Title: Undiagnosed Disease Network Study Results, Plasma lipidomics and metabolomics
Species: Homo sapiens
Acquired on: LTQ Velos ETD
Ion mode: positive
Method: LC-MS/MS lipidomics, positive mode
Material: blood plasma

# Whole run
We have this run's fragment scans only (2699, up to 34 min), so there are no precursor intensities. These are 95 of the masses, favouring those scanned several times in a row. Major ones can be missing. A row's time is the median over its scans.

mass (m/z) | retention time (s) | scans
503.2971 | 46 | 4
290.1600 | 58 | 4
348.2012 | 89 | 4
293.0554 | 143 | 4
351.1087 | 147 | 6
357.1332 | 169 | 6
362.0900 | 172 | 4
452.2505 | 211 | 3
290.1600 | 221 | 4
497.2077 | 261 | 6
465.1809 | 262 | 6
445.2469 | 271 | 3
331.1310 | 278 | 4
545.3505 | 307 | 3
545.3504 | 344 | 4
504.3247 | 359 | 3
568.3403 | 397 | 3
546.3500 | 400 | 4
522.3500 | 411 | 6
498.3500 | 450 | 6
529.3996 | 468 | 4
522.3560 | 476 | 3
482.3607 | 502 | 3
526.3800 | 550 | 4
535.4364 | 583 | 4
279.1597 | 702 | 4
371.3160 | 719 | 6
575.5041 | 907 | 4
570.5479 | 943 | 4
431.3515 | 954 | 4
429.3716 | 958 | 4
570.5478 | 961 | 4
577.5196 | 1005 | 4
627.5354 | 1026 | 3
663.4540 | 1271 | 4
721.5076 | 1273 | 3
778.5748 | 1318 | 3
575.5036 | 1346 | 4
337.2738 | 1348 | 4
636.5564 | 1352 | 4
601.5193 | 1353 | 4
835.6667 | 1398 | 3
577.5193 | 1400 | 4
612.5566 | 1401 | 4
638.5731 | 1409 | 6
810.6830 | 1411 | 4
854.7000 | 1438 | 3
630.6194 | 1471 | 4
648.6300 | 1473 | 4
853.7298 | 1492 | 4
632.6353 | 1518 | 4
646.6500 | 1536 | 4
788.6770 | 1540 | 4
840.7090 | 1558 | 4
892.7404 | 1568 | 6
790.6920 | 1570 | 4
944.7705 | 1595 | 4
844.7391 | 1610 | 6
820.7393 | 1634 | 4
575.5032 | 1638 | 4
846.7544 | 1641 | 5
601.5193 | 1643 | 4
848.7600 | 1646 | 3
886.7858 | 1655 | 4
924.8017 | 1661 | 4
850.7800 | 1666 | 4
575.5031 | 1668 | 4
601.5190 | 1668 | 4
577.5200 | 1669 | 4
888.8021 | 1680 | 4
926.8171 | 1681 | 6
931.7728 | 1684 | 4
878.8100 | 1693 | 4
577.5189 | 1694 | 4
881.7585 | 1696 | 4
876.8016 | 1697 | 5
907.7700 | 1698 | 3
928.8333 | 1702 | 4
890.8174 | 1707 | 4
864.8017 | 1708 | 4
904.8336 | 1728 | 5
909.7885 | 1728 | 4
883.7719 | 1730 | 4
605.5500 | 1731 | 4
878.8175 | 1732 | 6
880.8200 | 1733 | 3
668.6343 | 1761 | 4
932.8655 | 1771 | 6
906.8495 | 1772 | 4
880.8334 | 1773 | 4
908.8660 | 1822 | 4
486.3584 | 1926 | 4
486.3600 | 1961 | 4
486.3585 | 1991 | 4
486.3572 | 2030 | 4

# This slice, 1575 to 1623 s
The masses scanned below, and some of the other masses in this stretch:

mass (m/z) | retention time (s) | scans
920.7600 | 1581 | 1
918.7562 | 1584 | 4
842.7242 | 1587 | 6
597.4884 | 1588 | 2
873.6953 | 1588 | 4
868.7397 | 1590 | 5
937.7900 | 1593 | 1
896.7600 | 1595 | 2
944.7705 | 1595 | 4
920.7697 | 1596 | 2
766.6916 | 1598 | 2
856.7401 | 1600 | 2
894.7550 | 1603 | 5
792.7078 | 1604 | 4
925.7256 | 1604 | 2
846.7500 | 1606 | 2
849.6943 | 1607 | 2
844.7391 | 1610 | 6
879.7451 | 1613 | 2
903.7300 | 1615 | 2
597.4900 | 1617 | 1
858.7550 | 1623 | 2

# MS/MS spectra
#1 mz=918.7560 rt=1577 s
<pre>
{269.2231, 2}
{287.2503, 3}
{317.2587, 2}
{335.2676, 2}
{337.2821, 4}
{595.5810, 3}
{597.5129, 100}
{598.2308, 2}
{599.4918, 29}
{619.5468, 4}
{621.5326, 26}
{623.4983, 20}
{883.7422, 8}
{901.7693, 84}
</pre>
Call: Composition C59H100NO6+; not identified further. Class: Glycerolipids.
Peak formulas, by exact mass: m/z 621.5326 C38H71NO5+•; m/z 619.5468 C43H71O2+; m/z 599.4918 C38H65NO4+•; m/z 597.5129 C39H67NO3+•

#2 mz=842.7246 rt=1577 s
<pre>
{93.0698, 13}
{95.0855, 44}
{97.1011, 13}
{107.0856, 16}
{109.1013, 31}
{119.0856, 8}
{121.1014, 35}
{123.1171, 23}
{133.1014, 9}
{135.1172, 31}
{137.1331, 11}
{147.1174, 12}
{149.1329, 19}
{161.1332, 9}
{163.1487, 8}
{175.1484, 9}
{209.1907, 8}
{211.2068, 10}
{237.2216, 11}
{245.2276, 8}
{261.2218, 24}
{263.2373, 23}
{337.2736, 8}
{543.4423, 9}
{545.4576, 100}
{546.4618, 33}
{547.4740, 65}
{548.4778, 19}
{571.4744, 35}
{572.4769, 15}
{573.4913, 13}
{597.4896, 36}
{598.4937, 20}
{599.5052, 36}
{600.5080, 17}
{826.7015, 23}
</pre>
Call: triacylglycerol; TG 50:5; C53H92O6; [M+NH4]+.
Peak formulas, by exact mass: m/z 599.5052 C39H67O4+; m/z 597.4896 C39H65O4+; m/z 573.4913 C37H65O4+; m/z 571.4744 C37H63O4+; m/z 547.4740 C35H63O4+; m/z 545.4576 C35H61O4+; m/z 543.4423 C35H59O4+; m/z 337.2736 C21H37O3+; m/z 263.2373 C18H31O+; m/z 261.2218 C18H29O+; m/z 245.2276 C18H29+; m/z 237.2216 C16H29O+; m/z 211.2068 C14H27O+; m/z 209.1907 C14H25O+; m/z 175.1484 C13H19+; m/z 163.1487 C12H19+; m/z 161.1332 C12H17+; m/z 149.1329 C11H17+; m/z 147.1174 C11H15+; m/z 137.1331 C10H17+; m/z 135.1172 C10H15+; m/z 133.1014 C10H13+; m/z 123.1171 C9H15+; m/z 121.1014 C9H13+; m/z 119.0856 C9H11+; m/z 109.1013 C8H13+; m/z 107.0856 C8H11+; m/z 97.1011 C7H13+; m/z 95.0855 C7H11+; m/z 93.0698 C7H9+

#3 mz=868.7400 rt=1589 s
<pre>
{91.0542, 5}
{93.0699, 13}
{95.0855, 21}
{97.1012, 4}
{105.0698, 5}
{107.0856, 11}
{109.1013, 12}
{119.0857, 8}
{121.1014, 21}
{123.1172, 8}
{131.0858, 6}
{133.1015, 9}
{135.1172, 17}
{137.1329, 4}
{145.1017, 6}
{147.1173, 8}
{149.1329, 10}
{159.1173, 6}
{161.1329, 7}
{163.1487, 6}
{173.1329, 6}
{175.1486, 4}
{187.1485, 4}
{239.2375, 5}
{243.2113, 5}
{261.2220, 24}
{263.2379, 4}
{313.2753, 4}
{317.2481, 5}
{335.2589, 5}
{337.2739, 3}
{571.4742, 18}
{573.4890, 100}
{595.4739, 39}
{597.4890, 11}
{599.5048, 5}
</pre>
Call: [M+NH4]+ of TG 52:6, C55H94O6 (rule-based lipid annotation).
Peak formulas, by exact mass: m/z 599.5048 C39H67O4+; m/z 597.4890 C39H65O4+; m/z 595.4739 C39H63O4+; m/z 573.4890 C37H65O4+; m/z 571.4742 C37H63O4+; m/z 335.2589 C21H35O3+; m/z 317.2481 C21H33O2+; m/z 313.2753 C19H37O3+; m/z 261.2220 C18H29O+; m/z 243.2113 C18H27+; m/z 239.2375 C16H31O+; m/z 175.1486 C13H19+; m/z 173.1329 C13H17+; m/z 163.1487 C12H19+; m/z 161.1329 C12H17+; m/z 159.1173 C12H15+; m/z 149.1329 C11H17+; m/z 147.1173 C11H15+; m/z 145.1017 C11H13+; m/z 135.1172 C10H15+; m/z 133.1015 C10H13+; m/z 131.0858 C10H11+; m/z 123.1172 C9H15+; m/z 121.1014 C9H13+; m/z 119.0857 C9H11+; m/z 109.1013 C8H13+; m/z 107.0856 C8H11+; m/z 105.0698 C8H9+; m/z 97.1012 C7H13+; m/z 95.0855 C7H11+; m/z 93.0699 C7H9+; m/z 91.0542 C7H7+

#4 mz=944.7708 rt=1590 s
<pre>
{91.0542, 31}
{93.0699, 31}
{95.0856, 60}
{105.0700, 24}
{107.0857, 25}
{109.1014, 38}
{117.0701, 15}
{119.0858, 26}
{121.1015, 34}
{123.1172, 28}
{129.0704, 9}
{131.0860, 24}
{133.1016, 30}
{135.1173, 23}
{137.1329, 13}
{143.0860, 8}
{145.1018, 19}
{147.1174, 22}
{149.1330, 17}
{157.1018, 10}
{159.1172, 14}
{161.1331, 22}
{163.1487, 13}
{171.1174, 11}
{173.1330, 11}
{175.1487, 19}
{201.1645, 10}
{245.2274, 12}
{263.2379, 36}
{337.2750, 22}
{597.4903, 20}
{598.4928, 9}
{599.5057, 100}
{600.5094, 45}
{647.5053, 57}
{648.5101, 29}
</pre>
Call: Level 3: TG 58:10 | C61H98O6 | [M+NH4]+. Sum composition; the individual chains are not resolved.
Peak formulas, by exact mass: m/z 648.5101 C43H68O4+•; m/z 647.5053 C43H67O4+; m/z 599.5057 C39H67O4+; m/z 597.4903 C39H65O4+; m/z 337.2750 C21H37O3+; m/z 263.2379 C18H31O+; m/z 245.2274 C18H29+; m/z 201.1645 C15H21+; m/z 175.1487 C13H19+; m/z 173.1330 C13H17+; m/z 171.1174 C13H15+; m/z 163.1487 C12H19+; m/z 161.1331 C12H17+; m/z 159.1172 C12H15+; m/z 157.1018 C12H13+; m/z 149.1330 C11H17+; m/z 147.1174 C11H15+; m/z 145.1018 C11H13+; m/z 143.0860 C11H11+; m/z 137.1329 C10H17+; m/z 135.1173 C10H15+; m/z 133.1016 C10H13+; m/z 131.0860 C10H11+; m/z 129.0704 C10H9+; m/z 123.1172 C9H15+; m/z 121.1015 C9H13+; m/z 119.0858 C9H11+; m/z 117.0701 C9H9+; m/z 109.1014 C8H13+; m/z 107.0857 C8H11+; m/z 105.0700 C8H9+; m/z 95.0856 C7H11+; m/z 93.0699 C7H9+; m/z 91.0542 C7H7+

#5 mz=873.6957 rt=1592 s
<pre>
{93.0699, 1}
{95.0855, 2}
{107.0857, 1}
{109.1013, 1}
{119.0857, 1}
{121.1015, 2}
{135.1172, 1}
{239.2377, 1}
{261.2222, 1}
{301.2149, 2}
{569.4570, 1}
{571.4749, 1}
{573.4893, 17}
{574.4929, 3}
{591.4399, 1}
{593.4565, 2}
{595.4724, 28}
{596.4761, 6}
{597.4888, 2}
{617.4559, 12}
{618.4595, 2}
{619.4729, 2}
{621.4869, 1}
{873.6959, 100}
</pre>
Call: Elutes with scan 3, and together they fit one molecule, C55H94O6, as [M+NH4]+ there and [M+Na]+ here. That would make the ion C55H94NaO6+.
Peak formulas, by exact mass: m/z 873.6959 C55H94NaO6+ precursor; m/z 617.4559 C39H62NaO4+; m/z 573.4893 C37H65O4+; m/z 571.4749 C37H63O4+; m/z 301.2149 C18H30NaO2+; m/z 135.1172 C10H15+; m/z 121.1015 C9H13+; m/z 95.0855 C7H11+

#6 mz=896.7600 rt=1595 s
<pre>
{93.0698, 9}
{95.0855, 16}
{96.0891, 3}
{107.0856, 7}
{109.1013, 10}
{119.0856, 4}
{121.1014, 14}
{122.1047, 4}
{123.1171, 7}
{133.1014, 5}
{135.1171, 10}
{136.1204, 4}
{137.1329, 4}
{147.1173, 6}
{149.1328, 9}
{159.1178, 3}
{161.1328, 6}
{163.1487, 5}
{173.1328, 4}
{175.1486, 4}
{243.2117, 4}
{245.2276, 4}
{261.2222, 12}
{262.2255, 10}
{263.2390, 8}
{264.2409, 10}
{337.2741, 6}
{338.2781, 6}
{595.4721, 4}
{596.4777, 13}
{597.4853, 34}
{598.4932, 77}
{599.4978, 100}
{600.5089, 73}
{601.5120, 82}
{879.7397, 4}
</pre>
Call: Tentative composition C57H100NO6+. What was isolated is the M+2 isotope of that ion.

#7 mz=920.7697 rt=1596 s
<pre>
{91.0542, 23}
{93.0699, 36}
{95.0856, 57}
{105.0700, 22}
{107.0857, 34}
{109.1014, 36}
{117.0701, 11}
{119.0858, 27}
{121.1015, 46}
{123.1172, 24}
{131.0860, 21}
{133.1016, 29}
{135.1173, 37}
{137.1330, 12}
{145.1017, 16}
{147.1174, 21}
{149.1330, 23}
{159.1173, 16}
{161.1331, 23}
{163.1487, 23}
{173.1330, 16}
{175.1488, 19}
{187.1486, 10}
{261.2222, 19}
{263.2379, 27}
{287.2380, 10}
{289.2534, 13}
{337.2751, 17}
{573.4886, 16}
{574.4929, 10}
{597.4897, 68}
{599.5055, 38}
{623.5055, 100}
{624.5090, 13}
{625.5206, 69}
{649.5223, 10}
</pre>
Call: [M+NH4]+ of TG 56:8, C59H98O6 (rule-based lipid annotation).
Peak formulas, by exact mass: m/z 649.5223 C43H69O4+; m/z 625.5206 C41H69O4+; m/z 623.5055 C41H67O4+; m/z 599.5055 C39H67O4+; m/z 597.4897 C39H65O4+; m/z 573.4886 C37H65O4+; m/z 337.2751 C21H37O3+; m/z 289.2534 C20H33O+; m/z 287.2380 C20H31O+; m/z 263.2379 C18H31O+; m/z 261.2222 C18H29O+; m/z 187.1486 C14H19+; m/z 175.1488 C13H19+; m/z 173.1330 C13H17+; m/z 163.1487 C12H19+; m/z 161.1331 C12H17+; m/z 159.1173 C12H15+; m/z 149.1330 C11H17+; m/z 147.1174 C11H15+; m/z 145.1017 C11H13+; m/z 137.1330 C10H17+; m/z 135.1173 C10H15+; m/z 133.1016 C10H13+; m/z 131.0860 C10H11+; m/z 123.1172 C9H15+; m/z 121.1015 C9H13+; m/z 119.0858 C9H11+; m/z 117.0701 C9H9+; m/z 109.1014 C8H13+; m/z 107.0857 C8H11+; m/z 105.0700 C8H9+; m/z 95.0856 C7H11+; m/z 93.0699 C7H9+; m/z 91.0542 C7H7+

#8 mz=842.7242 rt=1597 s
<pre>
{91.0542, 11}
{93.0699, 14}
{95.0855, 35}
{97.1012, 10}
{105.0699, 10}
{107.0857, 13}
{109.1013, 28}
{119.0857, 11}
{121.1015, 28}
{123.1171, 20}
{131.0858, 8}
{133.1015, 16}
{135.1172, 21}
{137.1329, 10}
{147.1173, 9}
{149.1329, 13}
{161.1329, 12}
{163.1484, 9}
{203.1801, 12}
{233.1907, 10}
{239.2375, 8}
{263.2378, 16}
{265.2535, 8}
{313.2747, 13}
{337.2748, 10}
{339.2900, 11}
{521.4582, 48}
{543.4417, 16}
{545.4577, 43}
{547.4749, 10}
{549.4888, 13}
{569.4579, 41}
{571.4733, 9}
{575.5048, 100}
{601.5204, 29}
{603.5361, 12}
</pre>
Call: Lipid: TG 50:5 (C53H92O6, [M+NH4]+).
Peak formulas, by exact mass: m/z 603.5361 C39H71O4+; m/z 601.5204 C39H69O4+; m/z 575.5048 C37H67O4+; m/z 571.4733 C37H63O4+; m/z 569.4579 C37H61O4+; m/z 549.4888 C35H65O4+; m/z 547.4749 C35H63O4+; m/z 545.4577 C35H61O4+; m/z 543.4417 C35H59O4+; m/z 521.4582 C33H61O4+; m/z 339.2900 C21H39O3+; m/z 337.2748 C21H37O3+; m/z 313.2747 C19H37O3+; m/z 265.2535 C18H33O+; m/z 263.2378 C18H31O+; m/z 239.2375 C16H31O+; m/z 233.1907 C16H25O+; m/z 203.1801 C15H23+; m/z 163.1484 C12H19+; m/z 161.1329 C12H17+; m/z 149.1329 C11H17+; m/z 147.1173 C11H15+; m/z 137.1329 C10H17+; m/z 135.1172 C10H15+; m/z 133.1015 C10H13+; m/z 131.0858 C10H11+; m/z 123.1171 C9H15+; m/z 121.1015 C9H13+; m/z 119.0857 C9H11+; m/z 109.1013 C8H13+; m/z 107.0857 C8H11+; m/z 105.0699 C8H9+; m/z 97.1012 C7H13+; m/z 95.0855 C7H11+; m/z 93.0699 C7H9+; m/z 91.0542 C7H7+

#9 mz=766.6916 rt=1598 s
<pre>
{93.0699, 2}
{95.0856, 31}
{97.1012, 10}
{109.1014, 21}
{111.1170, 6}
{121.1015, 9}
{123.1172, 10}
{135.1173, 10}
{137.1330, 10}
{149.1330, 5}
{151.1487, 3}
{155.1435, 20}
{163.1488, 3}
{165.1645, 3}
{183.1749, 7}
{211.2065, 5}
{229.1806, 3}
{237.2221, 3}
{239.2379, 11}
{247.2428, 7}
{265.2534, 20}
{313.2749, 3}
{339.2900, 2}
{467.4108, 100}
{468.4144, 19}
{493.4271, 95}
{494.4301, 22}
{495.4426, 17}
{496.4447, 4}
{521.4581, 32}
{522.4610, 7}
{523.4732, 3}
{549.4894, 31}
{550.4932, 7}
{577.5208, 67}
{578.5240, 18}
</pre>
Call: [M+NH4]+ of TG 44:1, C47H88O6 (rule-based lipid annotation). Sum composition; the individual chains are not resolved.
Peak formulas, by exact mass: m/z 577.5208 C37H69O4+ (loss of C10H23NO2); m/z 549.4894 C35H65O4+; m/z 521.4581 C33H61O4+; m/z 495.4426 C31H59O4+; m/z 493.4271 C31H57O4+; m/z 467.4108 C29H55O4+; m/z 265.2534 C18H33O+; m/z 247.2428 C18H31+; m/z 239.2379 C16H31O+; m/z 211.2065 C14H27O+; m/z 183.1749 C12H23O+; m/z 155.1435 C10H19O+; m/z 149.1330 C11H17+; m/z 137.1330 C10H17+; m/z 135.1173 C10H15+; m/z 123.1172 C9H15+; m/z 121.1015 C9H13+; m/z 111.1170 C8H15+; m/z 109.1014 C8H13+; m/z 97.1012 C7H13+; m/z 95.0856 C7H11+

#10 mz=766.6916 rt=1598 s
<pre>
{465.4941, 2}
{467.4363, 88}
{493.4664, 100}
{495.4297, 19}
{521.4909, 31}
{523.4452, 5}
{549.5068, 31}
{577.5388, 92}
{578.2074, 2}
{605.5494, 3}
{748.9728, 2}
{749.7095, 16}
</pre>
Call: Tentative composition C47H92NO6+.

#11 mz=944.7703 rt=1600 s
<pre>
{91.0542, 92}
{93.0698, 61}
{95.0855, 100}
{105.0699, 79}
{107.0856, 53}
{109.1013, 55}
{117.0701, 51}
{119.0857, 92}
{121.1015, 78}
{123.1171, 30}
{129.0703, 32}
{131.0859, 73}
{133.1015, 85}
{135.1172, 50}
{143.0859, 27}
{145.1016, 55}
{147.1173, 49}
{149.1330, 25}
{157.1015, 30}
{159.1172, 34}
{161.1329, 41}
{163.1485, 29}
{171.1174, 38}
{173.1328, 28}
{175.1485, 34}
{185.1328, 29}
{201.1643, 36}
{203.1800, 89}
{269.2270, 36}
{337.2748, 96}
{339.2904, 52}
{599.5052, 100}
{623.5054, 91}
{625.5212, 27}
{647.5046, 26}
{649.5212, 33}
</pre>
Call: triacylglycerol; TG 58:10; C61H98O6; [M+NH4]+.
Peak formulas, by exact mass: m/z 649.5212 C43H69O4+; m/z 647.5046 C43H67O4+; m/z 625.5212 C41H69O4+; m/z 623.5054 C41H67O4+; m/z 599.5052 C39H67O4+; m/z 339.2904 C21H39O3+; m/z 337.2748 C21H37O3+; m/z 269.2270 C20H29+; m/z 203.1800 C15H23+; m/z 201.1643 C15H21+; m/z 185.1328 C14H17+; m/z 175.1485 C13H19+; m/z 173.1328 C13H17+; m/z 171.1174 C13H15+; m/z 163.1485 C12H19+; m/z 161.1329 C12H17+; m/z 159.1172 C12H15+; m/z 157.1015 C12H13+; m/z 149.1330 C11H17+; m/z 147.1173 C11H15+; m/z 145.1016 C11H13+; m/z 143.0859 C11H11+; m/z 135.1172 C10H15+; m/z 133.1015 C10H13+; m/z 131.0859 C10H11+; m/z 129.0703 C10H9+; m/z 123.1171 C9H15+; m/z 121.1015 C9H13+; m/z 119.0857 C9H11+; m/z 117.0701 C9H9+; m/z 109.1013 C8H13+; m/z 107.0856 C8H11+; m/z 105.0699 C8H9+; m/z 95.0855 C7H11+; m/z 93.0698 C7H9+; m/z 91.0542 C7H7+

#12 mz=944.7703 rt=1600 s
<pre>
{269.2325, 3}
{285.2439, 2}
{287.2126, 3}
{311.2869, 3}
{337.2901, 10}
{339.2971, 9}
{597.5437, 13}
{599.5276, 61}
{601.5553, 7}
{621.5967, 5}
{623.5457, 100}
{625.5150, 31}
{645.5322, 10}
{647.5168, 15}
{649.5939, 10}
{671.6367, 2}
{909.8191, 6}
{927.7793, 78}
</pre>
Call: Composition C61H102NO6+; not identified further.
Peak formulas, by exact mass: m/z 649.5939 C45H77O2+; m/z 623.5457 C45H69N+•; m/z 621.5967 C44H77O+; m/z 601.5553 C40H73O3+; m/z 599.5276 C36H71O6+; m/z 597.5437 C37H73O5+; m/z 337.2901 C25H37+

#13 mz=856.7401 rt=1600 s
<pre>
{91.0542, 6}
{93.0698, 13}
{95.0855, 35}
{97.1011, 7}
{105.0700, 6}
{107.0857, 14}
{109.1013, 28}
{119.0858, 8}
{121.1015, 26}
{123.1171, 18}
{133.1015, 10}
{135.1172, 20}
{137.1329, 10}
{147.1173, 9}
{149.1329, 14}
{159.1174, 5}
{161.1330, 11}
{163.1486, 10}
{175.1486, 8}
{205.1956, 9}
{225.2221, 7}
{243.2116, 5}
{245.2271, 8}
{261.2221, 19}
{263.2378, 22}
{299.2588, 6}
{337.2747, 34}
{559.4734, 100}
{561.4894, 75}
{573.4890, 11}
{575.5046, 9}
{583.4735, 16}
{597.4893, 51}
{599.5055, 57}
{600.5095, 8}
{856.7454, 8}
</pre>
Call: Level 3: TG 51:5 | C54H94O6 | [M+NH4]+.
Peak formulas, by exact mass: m/z 856.7454 C54H98NO6+ precursor; m/z 599.5055 C39H67O4+; m/z 597.4893 C39H65O4+; m/z 583.4735 C38H63O4+; m/z 575.5046 C37H67O4+; m/z 573.4890 C37H65O4+; m/z 561.4894 C36H65O4+; m/z 559.4734 C36H63O4+; m/z 337.2747 C21H37O3+; m/z 299.2588 C18H35O3+; m/z 263.2378 C18H31O+; m/z 261.2221 C18H29O+; m/z 245.2271 C18H29+; m/z 243.2116 C18H27+; m/z 225.2221 C15H29O+; m/z 205.1956 C15H25+; m/z 175.1486 C13H19+; m/z 163.1486 C12H19+; m/z 161.1330 C12H17+; m/z 159.1174 C12H15+; m/z 149.1329 C11H17+; m/z 147.1173 C11H15+; m/z 137.1329 C10H17+; m/z 135.1172 C10H15+; m/z 133.1015 C10H13+; m/z 123.1171 C9H15+; m/z 121.1015 C9H13+; m/z 119.0858 C9H11+; m/z 109.1013 C8H13+; m/z 107.0857 C8H11+; m/z 105.0700 C8H9+; m/z 97.1011 C7H13+; m/z 95.0855 C7H11+; m/z 93.0698 C7H9+; m/z 91.0542 C7H7+

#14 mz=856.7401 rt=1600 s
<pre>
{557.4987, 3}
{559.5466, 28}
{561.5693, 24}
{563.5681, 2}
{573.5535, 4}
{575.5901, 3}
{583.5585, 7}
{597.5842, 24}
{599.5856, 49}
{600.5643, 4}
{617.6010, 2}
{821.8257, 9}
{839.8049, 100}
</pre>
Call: Tentative composition C54H98NO6+.

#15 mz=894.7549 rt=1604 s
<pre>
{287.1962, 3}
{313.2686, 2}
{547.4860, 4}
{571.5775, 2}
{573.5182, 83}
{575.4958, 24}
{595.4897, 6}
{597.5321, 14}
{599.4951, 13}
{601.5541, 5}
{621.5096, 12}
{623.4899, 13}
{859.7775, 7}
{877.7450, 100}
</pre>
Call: Tentative composition C57H100NO6+.

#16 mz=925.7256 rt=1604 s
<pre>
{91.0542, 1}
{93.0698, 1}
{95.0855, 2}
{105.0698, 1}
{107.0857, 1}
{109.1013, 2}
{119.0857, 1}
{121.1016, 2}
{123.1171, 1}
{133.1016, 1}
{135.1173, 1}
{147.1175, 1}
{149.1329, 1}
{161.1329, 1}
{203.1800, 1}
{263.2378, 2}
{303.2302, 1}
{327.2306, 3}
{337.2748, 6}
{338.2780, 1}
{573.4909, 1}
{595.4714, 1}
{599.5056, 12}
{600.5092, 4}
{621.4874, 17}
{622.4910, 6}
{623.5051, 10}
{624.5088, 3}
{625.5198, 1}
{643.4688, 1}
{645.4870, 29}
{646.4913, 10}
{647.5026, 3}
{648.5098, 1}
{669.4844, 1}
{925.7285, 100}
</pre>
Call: Likely formula C59H98O6 ([M+Na]+, ion C59H98NaO6+). Class: Glycerolipids.
Peak formulas, by exact mass: m/z 925.7285 C59H98NaO6+ precursor; m/z 643.4688 C41H64NaO4+; m/z 623.5051 C41H67O4+; m/z 599.5056 C39H67O4+; m/z 337.2748 C21H37O3+; m/z 327.2306 C20H32NaO2+; m/z 263.2378 C18H31O+; m/z 203.1800 C15H23+; m/z 133.1016 C10H13+; m/z 123.1171 C9H15+; m/z 121.1016 C9H13+; m/z 119.0857 C9H11+; m/z 109.1013 C8H13+; m/z 95.0855 C7H11+

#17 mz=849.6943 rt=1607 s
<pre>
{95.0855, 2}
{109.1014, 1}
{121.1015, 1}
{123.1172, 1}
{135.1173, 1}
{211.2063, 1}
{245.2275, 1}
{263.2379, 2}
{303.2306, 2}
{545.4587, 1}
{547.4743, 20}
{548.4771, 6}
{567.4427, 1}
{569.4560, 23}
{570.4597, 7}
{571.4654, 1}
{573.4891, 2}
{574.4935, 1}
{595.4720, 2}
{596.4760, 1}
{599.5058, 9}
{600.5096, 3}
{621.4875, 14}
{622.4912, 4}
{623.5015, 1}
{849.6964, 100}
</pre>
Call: Tentative composition C53H94NaO6+.
Peak formulas, by exact mass: m/z 849.6964 C53H94NaO6+ precursor; m/z 621.4875 C39H66NaO4+; m/z 599.5058 C39H67O4+; m/z 573.4891 C37H65O4+; m/z 547.4743 C35H63O4+; m/z 303.2306 C18H32NaO2+; m/z 263.2379 C18H31O+; m/z 211.2063 C14H27O+; m/z 123.1172 C9H15+; m/z 109.1014 C8H13+; m/z 95.0855 C7H11+

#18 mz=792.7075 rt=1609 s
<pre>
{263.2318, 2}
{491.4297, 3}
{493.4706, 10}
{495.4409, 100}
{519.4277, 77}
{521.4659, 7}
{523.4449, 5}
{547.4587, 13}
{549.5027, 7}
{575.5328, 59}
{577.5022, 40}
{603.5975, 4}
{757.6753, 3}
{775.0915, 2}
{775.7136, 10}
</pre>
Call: Composition C49H94NO6+; not identified further. Class: Glycerolipids.
Peak formulas, by exact mass: m/z 547.4587 C34H61NO4+•; m/z 519.4277 C32H57NO4+•; m/z 495.4409 C31H59O4+

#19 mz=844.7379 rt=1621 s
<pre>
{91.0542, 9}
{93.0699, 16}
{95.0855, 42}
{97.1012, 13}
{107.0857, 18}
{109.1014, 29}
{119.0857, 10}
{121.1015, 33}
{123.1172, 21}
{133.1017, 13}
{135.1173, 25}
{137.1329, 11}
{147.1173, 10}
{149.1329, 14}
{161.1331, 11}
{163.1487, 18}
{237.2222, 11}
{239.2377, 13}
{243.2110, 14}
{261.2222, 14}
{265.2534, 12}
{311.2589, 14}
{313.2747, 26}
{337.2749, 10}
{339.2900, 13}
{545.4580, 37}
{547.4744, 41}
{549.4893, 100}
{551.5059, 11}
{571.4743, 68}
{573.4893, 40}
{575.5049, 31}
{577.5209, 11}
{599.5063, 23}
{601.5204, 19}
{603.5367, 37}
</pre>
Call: [M+NH4]+ of TG 50:4, C53H94O6 (rule-based lipid annotation).
Peak formulas, by exact mass: m/z 603.5367 C39H71O4+; m/z 601.5204 C39H69O4+; m/z 599.5063 C39H67O4+; m/z 577.5209 C37H69O4+; m/z 575.5049 C37H67O4+; m/z 573.4893 C37H65O4+; m/z 571.4743 C37H63O4+; m/z 551.5059 C35H67O4+; m/z 549.4893 C35H65O4+; m/z 547.4744 C35H63O4+; m/z 545.4580 C35H61O4+; m/z 339.2900 C21H39O3+; m/z 337.2749 C21H37O3+; m/z 313.2747 C19H37O3+; m/z 311.2589 C19H35O3+; m/z 265.2534 C18H33O+; m/z 261.2222 C18H29O+; m/z 243.2110 C18H27+; m/z 239.2377 C16H31O+; m/z 237.2222 C16H29O+; m/z 163.1487 C12H19+; m/z 161.1331 C12H17+; m/z 149.1329 C11H17+; m/z 147.1173 C11H15+; m/z 137.1329 C10H17+; m/z 135.1173 C10H15+; m/z 133.1017 C10H13+; m/z 123.1172 C9H15+; m/z 121.1015 C9H13+; m/z 119.0857 C9H11+; m/z 109.1014 C8H13+; m/z 107.0857 C8H11+; m/z 97.1012 C7H13+; m/z 95.0855 C7H11+; m/z 93.0699 C7H9+; m/z 91.0542 C7H7+

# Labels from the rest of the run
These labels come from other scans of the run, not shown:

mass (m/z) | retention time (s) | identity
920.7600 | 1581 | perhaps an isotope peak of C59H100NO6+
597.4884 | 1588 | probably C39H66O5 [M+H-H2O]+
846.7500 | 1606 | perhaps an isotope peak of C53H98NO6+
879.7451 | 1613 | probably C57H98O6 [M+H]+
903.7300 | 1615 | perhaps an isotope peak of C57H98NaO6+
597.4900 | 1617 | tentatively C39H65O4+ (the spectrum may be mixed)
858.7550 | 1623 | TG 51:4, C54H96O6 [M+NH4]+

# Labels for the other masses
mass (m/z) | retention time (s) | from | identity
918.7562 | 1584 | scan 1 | C59H100NO6+
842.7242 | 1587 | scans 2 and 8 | TG 50:5, C53H92O6 [M+NH4]+
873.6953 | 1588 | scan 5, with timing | probably [M+Na]+ of the molecule that gives 868.7397 (TG 52:6)
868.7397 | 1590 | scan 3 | TG 52:6, C55H94O6 [M+NH4]+
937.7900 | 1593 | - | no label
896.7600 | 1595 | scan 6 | perhaps an isotope peak of C57H100NO6+
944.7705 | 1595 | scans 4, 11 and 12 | TG 58:10, C61H98O6 [M+NH4]+
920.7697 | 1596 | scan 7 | TG 56:8, C59H98O6 [M+NH4]+
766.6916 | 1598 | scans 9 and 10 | TG 44:1, C47H88O6 [M+NH4]+
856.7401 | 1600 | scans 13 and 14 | TG 51:5, C54H94O6 [M+NH4]+
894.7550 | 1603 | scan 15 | tentatively C57H100NO6+
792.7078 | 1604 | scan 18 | C49H94NO6+
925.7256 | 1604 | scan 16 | probably C59H98O6 [M+Na]+
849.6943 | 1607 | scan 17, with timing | probably [M+Na]+ of the molecule that gives 844.7391 (TG 50:4)
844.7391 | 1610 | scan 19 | TG 50:4, C53H94O6 [M+NH4]+

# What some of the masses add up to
- At 1590 s, 2 masses probably come from one molecule, TG 52:6 (C55H94O6): 868.7397 [M+NH4]+ and 873.6953 [M+Na]+.
- At 1610 s, 2 masses probably come from one molecule, TG 50:4 (C53H94O6): 844.7391 [M+NH4]+ and 849.6943 [M+Na]+.